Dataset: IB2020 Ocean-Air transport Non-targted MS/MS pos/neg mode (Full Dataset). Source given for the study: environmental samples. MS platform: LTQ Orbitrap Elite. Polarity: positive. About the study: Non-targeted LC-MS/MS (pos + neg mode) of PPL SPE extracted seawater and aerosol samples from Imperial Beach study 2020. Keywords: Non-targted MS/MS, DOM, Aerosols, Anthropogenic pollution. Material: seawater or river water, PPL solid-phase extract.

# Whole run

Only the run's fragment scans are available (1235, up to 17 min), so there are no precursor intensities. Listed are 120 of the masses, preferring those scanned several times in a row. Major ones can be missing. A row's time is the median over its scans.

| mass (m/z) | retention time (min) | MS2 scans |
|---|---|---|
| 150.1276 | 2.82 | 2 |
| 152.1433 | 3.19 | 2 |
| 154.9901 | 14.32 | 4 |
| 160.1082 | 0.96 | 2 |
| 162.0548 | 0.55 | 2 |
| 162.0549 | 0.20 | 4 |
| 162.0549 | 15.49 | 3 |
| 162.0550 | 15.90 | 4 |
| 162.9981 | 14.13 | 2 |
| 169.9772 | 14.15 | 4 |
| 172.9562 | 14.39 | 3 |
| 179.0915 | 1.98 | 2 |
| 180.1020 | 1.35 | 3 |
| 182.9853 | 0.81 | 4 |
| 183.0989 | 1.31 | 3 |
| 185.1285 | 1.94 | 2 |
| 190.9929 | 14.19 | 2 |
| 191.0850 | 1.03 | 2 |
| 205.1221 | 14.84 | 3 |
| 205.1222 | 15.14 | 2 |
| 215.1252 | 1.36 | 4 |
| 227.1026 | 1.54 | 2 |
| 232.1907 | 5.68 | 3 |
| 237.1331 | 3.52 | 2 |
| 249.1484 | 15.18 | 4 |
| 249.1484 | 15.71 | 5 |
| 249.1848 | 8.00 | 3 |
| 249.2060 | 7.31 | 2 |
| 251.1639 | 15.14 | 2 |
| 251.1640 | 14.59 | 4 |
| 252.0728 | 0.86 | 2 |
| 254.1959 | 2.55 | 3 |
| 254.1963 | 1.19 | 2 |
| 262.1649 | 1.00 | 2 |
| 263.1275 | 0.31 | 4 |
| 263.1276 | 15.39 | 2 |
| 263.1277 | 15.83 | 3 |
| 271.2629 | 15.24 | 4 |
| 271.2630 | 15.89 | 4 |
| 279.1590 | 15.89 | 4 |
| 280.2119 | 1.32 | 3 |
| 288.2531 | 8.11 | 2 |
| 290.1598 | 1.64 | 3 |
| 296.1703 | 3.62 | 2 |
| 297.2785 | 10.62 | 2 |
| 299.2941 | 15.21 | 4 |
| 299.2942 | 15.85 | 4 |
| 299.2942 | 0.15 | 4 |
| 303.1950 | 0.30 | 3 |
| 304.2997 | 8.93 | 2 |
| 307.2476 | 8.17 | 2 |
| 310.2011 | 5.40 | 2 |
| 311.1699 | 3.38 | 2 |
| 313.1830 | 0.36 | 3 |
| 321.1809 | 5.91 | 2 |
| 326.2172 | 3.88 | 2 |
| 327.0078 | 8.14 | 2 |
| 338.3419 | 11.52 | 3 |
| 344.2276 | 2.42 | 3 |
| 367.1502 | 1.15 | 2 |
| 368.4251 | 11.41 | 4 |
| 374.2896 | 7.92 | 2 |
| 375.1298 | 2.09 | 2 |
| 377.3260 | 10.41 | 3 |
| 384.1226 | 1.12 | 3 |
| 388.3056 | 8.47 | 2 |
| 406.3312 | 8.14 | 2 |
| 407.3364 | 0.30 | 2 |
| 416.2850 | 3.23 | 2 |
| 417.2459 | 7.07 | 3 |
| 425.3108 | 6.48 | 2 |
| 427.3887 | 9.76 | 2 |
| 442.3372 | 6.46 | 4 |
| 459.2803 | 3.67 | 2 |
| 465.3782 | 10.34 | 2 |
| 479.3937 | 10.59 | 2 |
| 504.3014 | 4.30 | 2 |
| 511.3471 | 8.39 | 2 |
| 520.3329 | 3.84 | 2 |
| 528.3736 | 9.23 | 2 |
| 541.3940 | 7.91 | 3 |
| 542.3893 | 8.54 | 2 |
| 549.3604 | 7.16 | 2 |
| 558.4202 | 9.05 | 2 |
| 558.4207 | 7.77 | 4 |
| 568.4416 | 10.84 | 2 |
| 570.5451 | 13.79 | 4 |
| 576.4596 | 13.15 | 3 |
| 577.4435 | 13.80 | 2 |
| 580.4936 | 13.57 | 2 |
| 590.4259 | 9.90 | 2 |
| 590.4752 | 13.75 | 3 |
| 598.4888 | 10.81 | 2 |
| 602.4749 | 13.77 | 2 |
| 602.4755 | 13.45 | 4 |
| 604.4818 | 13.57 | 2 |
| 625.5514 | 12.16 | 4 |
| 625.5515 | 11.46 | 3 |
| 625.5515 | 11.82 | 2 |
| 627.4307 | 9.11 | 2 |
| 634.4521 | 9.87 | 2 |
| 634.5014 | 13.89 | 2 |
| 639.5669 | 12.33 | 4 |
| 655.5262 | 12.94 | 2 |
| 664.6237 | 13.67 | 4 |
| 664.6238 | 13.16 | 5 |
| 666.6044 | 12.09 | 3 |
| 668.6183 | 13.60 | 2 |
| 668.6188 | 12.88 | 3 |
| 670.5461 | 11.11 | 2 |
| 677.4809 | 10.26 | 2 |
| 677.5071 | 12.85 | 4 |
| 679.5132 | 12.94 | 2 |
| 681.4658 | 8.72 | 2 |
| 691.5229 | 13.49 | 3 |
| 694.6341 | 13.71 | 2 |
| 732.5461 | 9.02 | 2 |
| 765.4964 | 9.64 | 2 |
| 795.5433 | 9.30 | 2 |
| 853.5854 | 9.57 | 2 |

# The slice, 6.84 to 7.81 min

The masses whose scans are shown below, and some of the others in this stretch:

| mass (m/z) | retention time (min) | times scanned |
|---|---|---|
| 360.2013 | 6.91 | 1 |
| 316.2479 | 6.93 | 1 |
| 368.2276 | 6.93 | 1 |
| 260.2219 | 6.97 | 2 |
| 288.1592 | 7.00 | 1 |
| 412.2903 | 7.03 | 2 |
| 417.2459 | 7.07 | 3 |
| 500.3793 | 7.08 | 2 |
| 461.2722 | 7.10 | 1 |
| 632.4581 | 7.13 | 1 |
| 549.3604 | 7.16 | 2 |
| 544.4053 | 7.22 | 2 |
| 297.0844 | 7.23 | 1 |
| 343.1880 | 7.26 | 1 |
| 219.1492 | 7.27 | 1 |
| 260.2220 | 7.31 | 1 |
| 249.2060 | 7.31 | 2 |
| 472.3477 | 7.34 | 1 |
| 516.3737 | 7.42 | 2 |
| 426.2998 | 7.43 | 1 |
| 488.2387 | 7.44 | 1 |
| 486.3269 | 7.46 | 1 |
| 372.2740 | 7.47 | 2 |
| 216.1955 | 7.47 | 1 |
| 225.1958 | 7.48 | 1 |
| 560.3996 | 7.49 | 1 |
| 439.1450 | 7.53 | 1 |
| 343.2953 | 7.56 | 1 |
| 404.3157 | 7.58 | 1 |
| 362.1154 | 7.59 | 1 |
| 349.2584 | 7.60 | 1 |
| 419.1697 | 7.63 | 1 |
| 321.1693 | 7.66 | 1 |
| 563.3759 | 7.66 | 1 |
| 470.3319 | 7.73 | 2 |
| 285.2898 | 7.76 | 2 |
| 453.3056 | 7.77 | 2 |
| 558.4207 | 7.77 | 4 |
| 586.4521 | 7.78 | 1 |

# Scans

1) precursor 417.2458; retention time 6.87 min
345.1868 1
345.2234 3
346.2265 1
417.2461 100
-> Tentative composition C19H38NaO8+. Confidence 0.83.
Peak assignments: 345.1868 = C15H30NaO7+ (C4H8O lost); 345.2234 = C16H34NaO6+ (C3H4O2 lost); 417.2461 = precursor

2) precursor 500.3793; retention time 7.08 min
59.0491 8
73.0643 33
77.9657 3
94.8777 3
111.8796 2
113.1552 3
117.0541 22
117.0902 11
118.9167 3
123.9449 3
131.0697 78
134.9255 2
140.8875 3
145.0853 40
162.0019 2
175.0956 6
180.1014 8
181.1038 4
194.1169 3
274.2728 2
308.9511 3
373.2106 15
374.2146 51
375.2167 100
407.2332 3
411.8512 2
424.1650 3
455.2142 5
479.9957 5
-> Ion formula C24H54NO9+; adduct and structure open. This scan alone may not settle the call. Confidence 0.96.
Peak assignments: 59.0491 = C3H7O+; 73.0643 = C4H9O+; 117.0541 = C5H9O3+; 117.0902 = C6H13O2+; 131.0697 = C6H11O3+; 145.0853 = C7H13O3+; 175.0956 = C8H15O4+; 180.1014 = C10H14NO2+

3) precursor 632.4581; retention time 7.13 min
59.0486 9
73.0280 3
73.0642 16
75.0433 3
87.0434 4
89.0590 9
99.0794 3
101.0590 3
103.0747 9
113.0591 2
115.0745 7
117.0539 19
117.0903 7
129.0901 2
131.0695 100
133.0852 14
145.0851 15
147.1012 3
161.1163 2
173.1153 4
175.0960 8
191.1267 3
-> Tentative composition C30H66NO12+. Confidence 0.68.
Peak assignments: 59.0486 = C3H7O+; 73.0642 = C4H9O+; 87.0434 = C4H7O2+; 89.0590 = C4H9O2+; 103.0747 = C5H11O2+; 115.0745 = C6H11O2+; 117.0539 = C5H9O3+; 117.0903 = C6H13O2+; 131.0695 = C6H11O3+; 133.0852 = C6H13O3+; 145.0851 = C7H13O3+; 175.0960 = C8H15O4+

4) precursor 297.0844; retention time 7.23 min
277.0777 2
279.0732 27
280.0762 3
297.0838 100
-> Flunixin, Cc1c(Nc2ncccc2C(=O)O)cccc1C(F)(F)F; C14H11F3N2O2, [M+H]+. No standard was run. Confidence 0.96. Class: Benzene and substituted derivatives.
Chance of each structure for C14H11F3N2O2 [M+H]+: Flunixin, Cc1c(Nc2ncccc2C(=O)O)cccc1C(F)(F)F (0.96); something else (0.04)
Peak assignments: 277.0777 = C14H11F2N2O2+ (HF lost); 279.0732 = C14H10F3N2O+ (H2O lost); 297.0838 = precursor

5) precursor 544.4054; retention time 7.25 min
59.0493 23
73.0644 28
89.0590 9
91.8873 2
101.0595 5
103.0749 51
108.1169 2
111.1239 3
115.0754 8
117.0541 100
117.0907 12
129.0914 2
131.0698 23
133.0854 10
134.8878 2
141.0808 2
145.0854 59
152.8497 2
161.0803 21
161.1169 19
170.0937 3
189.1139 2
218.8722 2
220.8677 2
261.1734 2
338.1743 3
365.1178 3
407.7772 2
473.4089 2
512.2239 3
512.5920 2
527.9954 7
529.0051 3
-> C26H58NO10+; most likely C26H54O10 as [M+NH4]+. No structure assigned. Confidence 0.73.
Peak assignments: 59.0493 = C3H7O+; 73.0644 = C4H9O+; 89.0590 = C4H9O2+; 101.0595 = C5H9O2+; 103.0749 = C5H11O2+; 115.0754 = C6H11O2+; 117.0541 = C5H9O3+; 117.0907 = C6H13O2+; 131.0698 = C6H11O3+; 133.0854 = C6H13O3+; 145.0854 = C7H13O3+; 161.0803 = C7H13O4+; 161.1169 = C8H17O3+

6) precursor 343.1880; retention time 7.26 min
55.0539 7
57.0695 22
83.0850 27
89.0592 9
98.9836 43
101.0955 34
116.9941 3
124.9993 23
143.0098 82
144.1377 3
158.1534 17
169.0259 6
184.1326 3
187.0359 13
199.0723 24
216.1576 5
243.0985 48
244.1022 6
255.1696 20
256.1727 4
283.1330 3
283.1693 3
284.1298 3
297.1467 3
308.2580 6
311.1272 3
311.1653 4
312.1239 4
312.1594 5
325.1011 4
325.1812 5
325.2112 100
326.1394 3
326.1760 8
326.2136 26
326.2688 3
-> Ion formula C14H32O7P+; adduct and structure open. Confidence 0.99. Class: Organic phosphoric acids and derivatives.
Peak assignments: 55.0539 = C4H7+; 57.0695 = C4H9+; 83.0850 = C6H11+; 89.0592 = C4H9O2+; 98.9836 = H4O4P+; 101.0955 = C6H13O+; 124.9993 = C2H6O4P+; 143.0098 = C2H8O5P+; 169.0259 = C4H10O5P+ (C10H22O2 lost); 187.0359 = C4H12O6P+ (C10H20O lost); 199.0723 = C6H16O5P+ (C8H16O2 lost); 243.0985 = C8H20O6P+ (C6H12O lost); 255.1696 = C11H28O4P+ (C3H4O3 lost)

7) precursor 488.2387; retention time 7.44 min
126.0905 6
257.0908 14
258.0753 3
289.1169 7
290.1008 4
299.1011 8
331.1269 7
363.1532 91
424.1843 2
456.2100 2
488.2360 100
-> Tentatively the lipid PE 16:1 (C21H40NO8P, [M+Na]+). This ion alone may not settle the call. Confidence 0.52.
Peak assignments: 126.0905 = C7H12NO+; 257.0908 = C10H19NaO4P+; 289.1169 = C11H23NaO5P+ (C10H17NO3 lost); 299.1011 = C12H21NaO5P+ (C9H19NO3 lost); 331.1269 = C13H25NaO6P+ (C8H15NO2 lost); 363.1532 = C14H29NaO7P+ (C7H11NO lost); 488.2360 = precursor

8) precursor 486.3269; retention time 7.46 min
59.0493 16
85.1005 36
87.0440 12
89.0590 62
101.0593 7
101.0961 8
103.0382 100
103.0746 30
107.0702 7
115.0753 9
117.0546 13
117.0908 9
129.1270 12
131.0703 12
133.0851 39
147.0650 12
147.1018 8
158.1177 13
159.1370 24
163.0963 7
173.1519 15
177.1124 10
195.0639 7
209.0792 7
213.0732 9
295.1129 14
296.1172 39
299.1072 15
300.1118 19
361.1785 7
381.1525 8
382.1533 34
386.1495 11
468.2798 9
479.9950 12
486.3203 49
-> Tentative composition C22H48NO10+. Confidence 0.58.
Peak assignments: 59.0493 = C3H7O+; 85.1005 = C6H13+; 87.0440 = C4H7O2+; 89.0590 = C4H9O2+; 101.0593 = C5H9O2+; 101.0961 = C6H13O+; 103.0382 = C4H7O3+; 103.0746 = C5H11O2+; 107.0702 = C4H11O3+; 115.0753 = C6H11O2+; 117.0546 = C5H9O3+; 117.0908 = C6H13O2+; 129.1270 = C8H17O+; 131.0703 = C6H11O3+; 133.0851 = C6H13O3+; 147.0650 = C6H11O4+; 147.1018 = C7H15O3+; 158.1177 = C8H16NO2+; 159.1370 = C9H19O2+; 163.0963 = C7H15O4+; 173.1519 = C10H21O2+; 195.0639 = C10H11O4+; 209.0792 = C11H13O4+; 486.3203 = precursor

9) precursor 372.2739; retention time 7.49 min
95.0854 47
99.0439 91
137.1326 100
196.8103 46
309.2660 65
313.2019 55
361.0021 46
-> Ion formula C20H38NO5+; adduct and structure open. This scan alone may not settle the call. Confidence 0.97.
Peak assignments: 95.0854 = C7H11+; 99.0439 = C5H7O2+; 137.1326 = C10H17+

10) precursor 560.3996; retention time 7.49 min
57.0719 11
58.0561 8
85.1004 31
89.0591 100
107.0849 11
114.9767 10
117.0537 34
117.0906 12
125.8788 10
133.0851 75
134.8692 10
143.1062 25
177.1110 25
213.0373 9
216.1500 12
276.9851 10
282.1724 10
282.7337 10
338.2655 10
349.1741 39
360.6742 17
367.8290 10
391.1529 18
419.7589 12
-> C26H58NO11+; most likely C26H54O11 as [M+NH4]+. No structure assigned. This scan alone may not settle the call. Confidence 0.92.
Chance of each structure for C26H54O11 [M+NH4]+: CCCCCCOCCOCCOCCOCCOCCOCCOCCOCCOCCOCCO (0.47); something else (0.53)
Peak assignments: 85.1004 = C6H13+; 89.0591 = C4H9O2+; 107.0849 = C8H11+; 117.0537 = C5H9O3+; 117.0906 = C6H13O2+; 133.0851 = C6H13O3+; 143.1062 = C8H15O2+; 177.1110 = C8H17O4+; 213.0373 = C9H9O6+; 216.1500 = C15H20O+•

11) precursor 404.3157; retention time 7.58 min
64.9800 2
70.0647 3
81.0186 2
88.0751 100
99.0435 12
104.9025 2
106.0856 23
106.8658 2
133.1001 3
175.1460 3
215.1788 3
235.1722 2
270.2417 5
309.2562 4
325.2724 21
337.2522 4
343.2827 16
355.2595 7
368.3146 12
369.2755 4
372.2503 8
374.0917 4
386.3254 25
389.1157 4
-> Tentative composition C25H42NO3+. Confidence 0.58.
Peak assignments: 88.0751 = C4H10NO+; 99.0435 = C5H7O2+; 106.0856 = C4H12NO2+; 270.2417 = C16H32NO2+ (C9H10O lost); 325.2724 = C20H37O3+ (C5H5N lost)

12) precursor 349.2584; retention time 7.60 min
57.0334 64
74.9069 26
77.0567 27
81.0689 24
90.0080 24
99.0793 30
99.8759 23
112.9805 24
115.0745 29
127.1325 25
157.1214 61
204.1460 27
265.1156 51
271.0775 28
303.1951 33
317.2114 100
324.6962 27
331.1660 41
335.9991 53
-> Tentative composition C18H37O6+.

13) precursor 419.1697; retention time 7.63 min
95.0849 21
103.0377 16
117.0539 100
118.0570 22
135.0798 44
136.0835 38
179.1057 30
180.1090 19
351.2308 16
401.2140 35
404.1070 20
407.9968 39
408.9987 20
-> Tentative composition C22H27O8+. Confidence 0.51.
Peak assignments: 95.0849 = C7H11+; 103.0377 = C4H7O3+; 117.0539 = C5H9O3+; 135.0798 = C9H11O+; 179.1057 = C11H15O2+

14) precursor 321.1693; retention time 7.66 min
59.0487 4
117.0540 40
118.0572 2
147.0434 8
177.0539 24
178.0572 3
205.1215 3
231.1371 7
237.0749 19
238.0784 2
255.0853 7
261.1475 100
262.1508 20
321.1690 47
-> C18H25O5+; most likely C18H24O5 as [M+H]+. No structure assigned. Confidence 0.89.
Peak assignments: 117.0540 = C5H9O3+; 147.0434 = C9H7O2+ (C9H18O3 lost); 177.0539 = C10H9O3+ (C8H16O2 lost); 231.1371 = C15H19O2+ (C3H6O3 lost); 237.0749 = C12H13O5+ (C6H12 lost); 261.1475 = C16H21O3+ (C2H4O2 lost); 321.1690 = precursor

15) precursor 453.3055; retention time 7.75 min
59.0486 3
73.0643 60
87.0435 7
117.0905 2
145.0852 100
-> Tentative composition C22H45O9+. This ion alone may not settle the call. Confidence 0.76.
Peak assignments: 73.0643 = C4H9O+; 87.0435 = C4H7O2+; 145.0852 = C7H13O3+

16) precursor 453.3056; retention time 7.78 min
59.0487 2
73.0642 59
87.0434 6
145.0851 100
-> Tentative composition C22H45O9+. This ion alone may not settle the call. Confidence 0.73.
Peak assignments: 73.0642 = C4H9O+; 87.0434 = C4H7O2+; 145.0851 = C7H13O3+

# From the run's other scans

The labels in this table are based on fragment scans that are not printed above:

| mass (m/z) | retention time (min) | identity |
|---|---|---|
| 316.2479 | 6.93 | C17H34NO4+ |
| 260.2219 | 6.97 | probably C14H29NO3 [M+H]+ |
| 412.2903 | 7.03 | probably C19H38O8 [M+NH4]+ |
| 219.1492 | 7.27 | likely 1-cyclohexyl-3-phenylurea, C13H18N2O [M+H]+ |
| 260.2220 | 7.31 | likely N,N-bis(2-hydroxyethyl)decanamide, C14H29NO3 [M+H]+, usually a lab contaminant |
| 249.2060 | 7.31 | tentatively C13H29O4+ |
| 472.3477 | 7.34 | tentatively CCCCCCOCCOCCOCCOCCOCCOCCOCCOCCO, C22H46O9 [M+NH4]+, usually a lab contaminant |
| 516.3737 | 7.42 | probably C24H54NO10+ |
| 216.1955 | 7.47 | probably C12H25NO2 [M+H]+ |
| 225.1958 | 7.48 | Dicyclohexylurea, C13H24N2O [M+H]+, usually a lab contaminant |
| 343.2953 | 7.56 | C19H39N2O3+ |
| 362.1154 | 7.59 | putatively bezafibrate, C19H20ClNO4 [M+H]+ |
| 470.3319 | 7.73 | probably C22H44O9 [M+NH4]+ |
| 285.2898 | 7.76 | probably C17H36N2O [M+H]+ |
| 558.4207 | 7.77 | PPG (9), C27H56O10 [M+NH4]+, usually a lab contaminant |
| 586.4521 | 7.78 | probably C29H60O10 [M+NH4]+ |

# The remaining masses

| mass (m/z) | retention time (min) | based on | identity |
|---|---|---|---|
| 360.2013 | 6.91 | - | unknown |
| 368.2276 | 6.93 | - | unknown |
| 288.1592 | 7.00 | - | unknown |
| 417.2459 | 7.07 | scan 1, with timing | probably [M+Na]+ of the molecule that gives 412.2903 (C19H38O8) |
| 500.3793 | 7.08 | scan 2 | probably C24H54NO9+ |
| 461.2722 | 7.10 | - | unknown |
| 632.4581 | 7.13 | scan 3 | tentatively C30H66NO12+ |
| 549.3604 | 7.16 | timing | probably [M+Na]+ of the molecule that gives 544.4053 (C26H54O10) |
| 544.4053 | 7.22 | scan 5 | probably C26H54O10 [M+NH4]+ |
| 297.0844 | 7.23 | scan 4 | Flunixin, C14H11F3N2O2 [M+H]+ |
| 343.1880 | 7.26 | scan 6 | C14H32O7P+ |
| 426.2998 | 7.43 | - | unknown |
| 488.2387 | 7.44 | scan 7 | tentatively PE 16:1, C21H40NO8P [M+Na]+ |
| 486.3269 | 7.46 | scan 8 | tentatively C22H48NO10+ |
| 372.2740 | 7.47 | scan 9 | probably C20H38NO5+ |
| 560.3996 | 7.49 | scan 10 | probably C26H54O11 [M+NH4]+ |
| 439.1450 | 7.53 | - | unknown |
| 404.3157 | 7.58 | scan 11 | tentatively C25H42NO3+ |
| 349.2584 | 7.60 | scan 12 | tentatively C18H37O6+ |
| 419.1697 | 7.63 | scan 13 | tentatively C22H27O8+ |
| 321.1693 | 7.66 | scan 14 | probably C18H24O5 [M+H]+ |
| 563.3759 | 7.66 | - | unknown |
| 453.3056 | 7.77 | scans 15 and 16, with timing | probably [M+H]+ of the molecule that gives 470.3319 (C22H44O9) |

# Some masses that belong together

- At 7.03 min, 2 masses probably come from one molecule, C19H38O8: 412.2903 [M+NH4]+ and 417.2459 [M+Na]+.
- At 7.22 min, 2 masses probably come from one molecule, C26H54O10: 544.4053 [M+NH4]+ and 549.3604 [M+Na]+.
- At 7.73 min, 2 masses probably come from one molecule, C22H44O9: 470.3319 [M+NH4]+ and 453.3056 [M+H]+.